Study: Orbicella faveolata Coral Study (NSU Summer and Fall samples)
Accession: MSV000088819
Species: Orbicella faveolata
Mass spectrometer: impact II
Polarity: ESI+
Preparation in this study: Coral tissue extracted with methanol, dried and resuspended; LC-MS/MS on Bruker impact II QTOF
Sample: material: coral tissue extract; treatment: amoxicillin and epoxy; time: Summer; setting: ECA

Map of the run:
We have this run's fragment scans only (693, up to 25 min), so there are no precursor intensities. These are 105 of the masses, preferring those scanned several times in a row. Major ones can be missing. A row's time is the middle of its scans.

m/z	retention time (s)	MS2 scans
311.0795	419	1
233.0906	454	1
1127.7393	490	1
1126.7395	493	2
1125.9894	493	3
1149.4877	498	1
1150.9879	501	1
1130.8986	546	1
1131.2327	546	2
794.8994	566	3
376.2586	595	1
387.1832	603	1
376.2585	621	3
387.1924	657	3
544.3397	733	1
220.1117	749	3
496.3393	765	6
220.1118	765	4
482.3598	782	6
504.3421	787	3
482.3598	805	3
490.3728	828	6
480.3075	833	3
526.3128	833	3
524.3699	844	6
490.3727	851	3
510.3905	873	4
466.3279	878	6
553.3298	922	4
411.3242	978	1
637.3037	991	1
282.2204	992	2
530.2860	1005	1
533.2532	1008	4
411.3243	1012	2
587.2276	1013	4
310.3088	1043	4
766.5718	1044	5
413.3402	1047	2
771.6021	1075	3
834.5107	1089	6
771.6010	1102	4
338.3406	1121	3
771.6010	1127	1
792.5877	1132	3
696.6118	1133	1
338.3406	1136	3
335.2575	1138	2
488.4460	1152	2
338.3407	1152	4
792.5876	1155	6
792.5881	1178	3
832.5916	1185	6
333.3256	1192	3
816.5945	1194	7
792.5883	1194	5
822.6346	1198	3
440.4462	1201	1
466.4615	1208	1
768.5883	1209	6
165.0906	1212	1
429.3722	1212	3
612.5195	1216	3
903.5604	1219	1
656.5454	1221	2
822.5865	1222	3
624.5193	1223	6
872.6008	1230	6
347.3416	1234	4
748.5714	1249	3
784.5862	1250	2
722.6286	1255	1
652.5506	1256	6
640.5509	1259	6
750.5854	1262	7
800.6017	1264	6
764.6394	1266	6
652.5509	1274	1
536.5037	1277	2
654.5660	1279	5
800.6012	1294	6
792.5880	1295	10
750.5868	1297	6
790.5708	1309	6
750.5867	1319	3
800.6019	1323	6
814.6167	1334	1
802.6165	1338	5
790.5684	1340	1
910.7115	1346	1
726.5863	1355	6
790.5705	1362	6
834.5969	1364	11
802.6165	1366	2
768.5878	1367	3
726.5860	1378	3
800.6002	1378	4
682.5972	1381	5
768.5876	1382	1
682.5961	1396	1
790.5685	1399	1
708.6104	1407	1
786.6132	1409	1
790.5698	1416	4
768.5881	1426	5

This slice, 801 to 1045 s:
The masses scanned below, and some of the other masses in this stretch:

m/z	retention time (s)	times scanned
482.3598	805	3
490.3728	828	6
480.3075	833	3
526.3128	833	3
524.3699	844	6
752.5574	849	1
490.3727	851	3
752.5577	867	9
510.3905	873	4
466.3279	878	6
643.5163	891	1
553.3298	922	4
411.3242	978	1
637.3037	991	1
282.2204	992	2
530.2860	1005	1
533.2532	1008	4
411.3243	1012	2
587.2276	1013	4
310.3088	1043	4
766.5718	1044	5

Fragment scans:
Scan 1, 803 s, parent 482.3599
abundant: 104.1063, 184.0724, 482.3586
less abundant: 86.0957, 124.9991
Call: Likely the lipid LPC O-16:0 (C24H52NO6P, [M+H]+).
Fragment ions:
86.0957 C5H12N+
104.1063 C5H14NO+
124.9991 C2H6O4P+
482.3586 precursor

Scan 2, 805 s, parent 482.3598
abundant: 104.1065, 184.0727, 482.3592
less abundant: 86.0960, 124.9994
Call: Likely the lipid LPC O-16:0 (C24H52NO6P, [M+H]+).
Fragment ions:
86.0960 C5H12N+
104.1065 C5H14NO+
124.9994 C2H6O4P+
482.3592 precursor

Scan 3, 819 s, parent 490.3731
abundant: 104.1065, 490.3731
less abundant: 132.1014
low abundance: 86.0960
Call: [M+H]+ of C26H51NO7; probably LDGCC 16:0, CCCCCCCCCCCCCCCC(=O)OCC(O)COC(OCC[N+](C)(C)C)C(=O)[O-] or a near isomer.
Fragment ions:
86.0960 C5H12N+
104.1065 C5H14NO+
132.1014 C6H14NO2+
490.3731 precursor

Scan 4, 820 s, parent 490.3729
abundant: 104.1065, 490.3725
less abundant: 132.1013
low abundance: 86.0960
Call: [M+H]+ of C26H51NO7; probably LDGCC 16:0, CCCCCCCCCCCCCCCC(=O)OCC(O)COC(OCC[N+](C)(C)C)C(=O)[O-] or a near isomer.
Fragment ions:
104.1065 C5H14NO+
132.1013 C6H14NO2+
490.3725 precursor

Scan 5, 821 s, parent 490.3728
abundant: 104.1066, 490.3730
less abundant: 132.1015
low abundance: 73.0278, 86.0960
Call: [M+H]+ of C26H51NO7; probably LDGCC 16:0, CCCCCCCCCCCCCCCC(=O)OCC(O)COC(OCC[N+](C)(C)C)C(=O)[O-] or a near isomer.
Fragment ions:
86.0960 C5H12N+
104.1066 C5H14NO+
132.1015 C6H14NO2+
490.3730 precursor

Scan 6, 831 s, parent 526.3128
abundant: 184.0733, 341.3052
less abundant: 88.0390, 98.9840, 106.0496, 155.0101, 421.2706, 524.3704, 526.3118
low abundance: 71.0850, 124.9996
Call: A weak lead: LPS 18:0, C24H48NO9P, [M+H]+.
Fragment ions:
71.0850 C5H11+
88.0390 C3H6NO2+
98.9840 H4O4P+
106.0496 C3H8NO3+
124.9996 C2H6O4P+
155.0101 C3H8O5P+
341.3052 C21H41O3+ loss of C3H8NO6P
421.2706 C21H42O6P+ loss of C3H7NO3
526.3118 precursor

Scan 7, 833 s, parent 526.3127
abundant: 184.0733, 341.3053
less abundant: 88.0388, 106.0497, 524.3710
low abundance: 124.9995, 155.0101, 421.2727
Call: A weak lead: LPS 18:0, C24H48NO9P, [M+H]+.
Fragment ions:
88.0388 C3H6NO2+
106.0497 C3H8NO3+
124.9995 C2H6O4P+
155.0101 C3H8O5P+
341.3053 C21H41O3+ loss of C3H8NO6P

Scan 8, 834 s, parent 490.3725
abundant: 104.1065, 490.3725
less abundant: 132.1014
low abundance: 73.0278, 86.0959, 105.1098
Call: [M+H]+ of C26H51NO7; probably LDGCC 16:0, CCCCCCCCCCCCCCCC(=O)OCC(O)COC(OCC[N+](C)(C)C)C(=O)[O-] or a near isomer.
Fragment ions:
86.0959 C5H12N+
104.1065 C5H14NO+
132.1014 C6H14NO2+
490.3725 precursor

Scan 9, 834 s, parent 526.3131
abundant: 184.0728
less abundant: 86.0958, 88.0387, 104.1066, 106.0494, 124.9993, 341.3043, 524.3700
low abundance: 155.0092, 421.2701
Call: A weak lead: LPS 18:0, C24H48NO9P, [M+H]+.
Fragment ions:
86.0958 C5H12N+
88.0387 C3H6NO2+
104.1066 C5H14NO+
106.0494 C3H8NO3+
124.9993 C2H6O4P+
155.0092 C3H8O5P+
341.3043 C21H41O3+ loss of C3H8NO6P
421.2701 C21H42O6P+ loss of C3H7NO3

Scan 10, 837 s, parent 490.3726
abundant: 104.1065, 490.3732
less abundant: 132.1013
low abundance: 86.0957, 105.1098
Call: [M+H]+ of C26H51NO7; probably LDGCC 16:0, CCCCCCCCCCCCCCCC(=O)OCC(O)COC(OCC[N+](C)(C)C)C(=O)[O-] or a near isomer.
Fragment ions:
86.0957 C5H12N+
104.1065 C5H14NO+
132.1013 C6H14NO2+
490.3732 precursor

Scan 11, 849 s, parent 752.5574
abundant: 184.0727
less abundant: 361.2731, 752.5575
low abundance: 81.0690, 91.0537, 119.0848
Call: Tentative composition C43H79NO7P+.
Fragment ions:
81.0690 C6H9+
91.0537 C7H7+
119.0848 C9H11+
361.2731 C23H37O3+
752.5575 precursor

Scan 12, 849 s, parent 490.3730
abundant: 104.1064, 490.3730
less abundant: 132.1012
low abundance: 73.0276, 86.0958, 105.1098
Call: [M+H]+ of C26H51NO7; probably LDGCC 16:0, CCCCCCCCCCCCCCCC(=O)OCC(O)COC(OCC[N+](C)(C)C)C(=O)[O-] or a near isomer.
Fragment ions:
86.0958 C5H12N+
104.1064 C5H14NO+
132.1012 C6H14NO2+
490.3730 precursor

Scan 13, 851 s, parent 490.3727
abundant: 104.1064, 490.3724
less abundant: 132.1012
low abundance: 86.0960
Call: [M+H]+ of C26H51NO7; probably LDGCC 16:0, CCCCCCCCCCCCCCCC(=O)OCC(O)COC(OCC[N+](C)(C)C)C(=O)[O-] or a near isomer.
Fragment ions:
86.0960 C5H12N+
104.1064 C5H14NO+
132.1012 C6H14NO2+
490.3724 precursor

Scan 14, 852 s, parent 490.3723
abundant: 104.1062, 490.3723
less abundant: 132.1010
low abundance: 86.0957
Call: [M+H]+ of C26H51NO7; probably LDGCC 16:0, CCCCCCCCCCCCCCCC(=O)OCC(O)COC(OCC[N+](C)(C)C)C(=O)[O-] or a near isomer.
Fragment ions:
104.1062 C5H14NO+
132.1010 C6H14NO2+
490.3723 precursor

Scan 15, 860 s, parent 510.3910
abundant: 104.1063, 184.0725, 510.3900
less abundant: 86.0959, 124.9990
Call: Likely the lipid LPC O-18:0 (C26H56NO6P, [M+H]+).
Fragment ions:
86.0959 C5H12N+
104.1063 C5H14NO+
124.9990 C2H6O4P+
510.3900 precursor

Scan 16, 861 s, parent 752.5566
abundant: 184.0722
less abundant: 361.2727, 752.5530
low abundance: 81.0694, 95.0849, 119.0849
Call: Tentative composition C43H79NO7P+. Likely class: Glycerophospholipids.
Fragment ions:
81.0694 C6H9+
95.0849 C7H11+
119.0849 C9H11+
361.2727 C23H37O3+
752.5530 precursor

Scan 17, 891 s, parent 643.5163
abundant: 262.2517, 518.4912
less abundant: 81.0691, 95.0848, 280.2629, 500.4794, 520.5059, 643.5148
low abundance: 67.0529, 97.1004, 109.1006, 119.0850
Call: C36H72N2O5P+; most likely C36H71N2O5P as [M+H]+. No structure assigned.
Fragment ions:
81.0691 C6H9+
95.0848 C7H11+
97.1004 C7H13+
109.1006 C8H13+
119.0850 C9H11+
262.2517 C18H32N+
280.2629 C18H34NO+
500.4794 C34H62NO+
518.4912 C34H64NO2+ loss of C2H8NO3P
520.5059 C34H66NO2+ loss of C2H6NO3P
643.5148 precursor
Chance of each structure for C36H71N2O5P [M+H]+:
CCCCCCCCCC=CCCC=CC(O)C(COP(=O)(O)CCN)NC(=O)CCCCCCCCCCCCCCC 57%
other 43%

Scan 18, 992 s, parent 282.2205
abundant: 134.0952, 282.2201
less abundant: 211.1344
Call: C20H28N+; most likely C20H27N as [M+H]+. No structure assigned. This scan alone may not settle the call.
Fragment ions:
134.0952 C9H12N+ loss of C11H16
211.1344 C15H17N+•
282.2201 precursor

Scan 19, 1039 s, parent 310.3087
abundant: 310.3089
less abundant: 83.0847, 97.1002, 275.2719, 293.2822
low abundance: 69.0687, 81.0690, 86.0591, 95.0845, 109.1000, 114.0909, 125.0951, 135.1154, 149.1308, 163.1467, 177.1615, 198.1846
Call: A weak lead: FA 20:1 amide, C20H39NO, [M+H]+.
Fragment ions:
69.0687 C5H9+
81.0690 C6H9+
83.0847 C6H11+
86.0591 C4H8NO+
95.0845 C7H11+
97.1002 C7H13+
109.1000 C8H13+
114.0909 C6H12NO+ loss of C14H28
125.0951 C8H13O+ loss of C12H27N
135.1154 C10H15+
163.1467 C12H19+
198.1846 C12H24NO+ loss of C8H16
275.2719 C20H35+ loss of H2O + NH3
293.2822 C20H37O+ loss of NH3
310.3089 precursor

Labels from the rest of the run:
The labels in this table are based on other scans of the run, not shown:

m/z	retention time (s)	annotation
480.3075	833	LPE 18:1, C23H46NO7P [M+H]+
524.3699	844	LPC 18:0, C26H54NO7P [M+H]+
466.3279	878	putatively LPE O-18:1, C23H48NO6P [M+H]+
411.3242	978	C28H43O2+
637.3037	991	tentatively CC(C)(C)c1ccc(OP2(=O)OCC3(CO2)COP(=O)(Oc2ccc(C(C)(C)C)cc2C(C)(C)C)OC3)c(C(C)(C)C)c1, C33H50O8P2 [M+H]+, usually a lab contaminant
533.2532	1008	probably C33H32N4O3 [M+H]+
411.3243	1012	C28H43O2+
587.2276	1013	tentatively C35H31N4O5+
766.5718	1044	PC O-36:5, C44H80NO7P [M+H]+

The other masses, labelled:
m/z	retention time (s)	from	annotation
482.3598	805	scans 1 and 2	likely LPC O-16:0, C24H52NO6P [M+H]+
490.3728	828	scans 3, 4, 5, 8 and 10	likely LDGCC 16:0 or an isomer, C26H51NO7 [M+H]+
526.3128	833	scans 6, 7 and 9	tentatively LPS 18:0, C24H48NO9P [M+H]+
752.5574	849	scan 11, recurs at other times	tentatively C43H79NO7P+ (perhaps background, or a peak's tail)
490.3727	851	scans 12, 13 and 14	likely LDGCC 16:0 or an isomer, C26H51NO7 [M+H]+
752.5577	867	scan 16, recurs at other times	tentatively C43H79NO7P+ (perhaps background, or a peak's tail)
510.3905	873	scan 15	likely LPC O-18:0, C26H56NO6P [M+H]+
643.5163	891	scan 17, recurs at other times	probably C36H71N2O5P [M+H]+ (perhaps background, or a peak's tail)
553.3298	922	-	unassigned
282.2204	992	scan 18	probably C20H27N [M+H]+
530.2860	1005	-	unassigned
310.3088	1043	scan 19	tentatively FA 20:1 amide, C20H39NO [M+H]+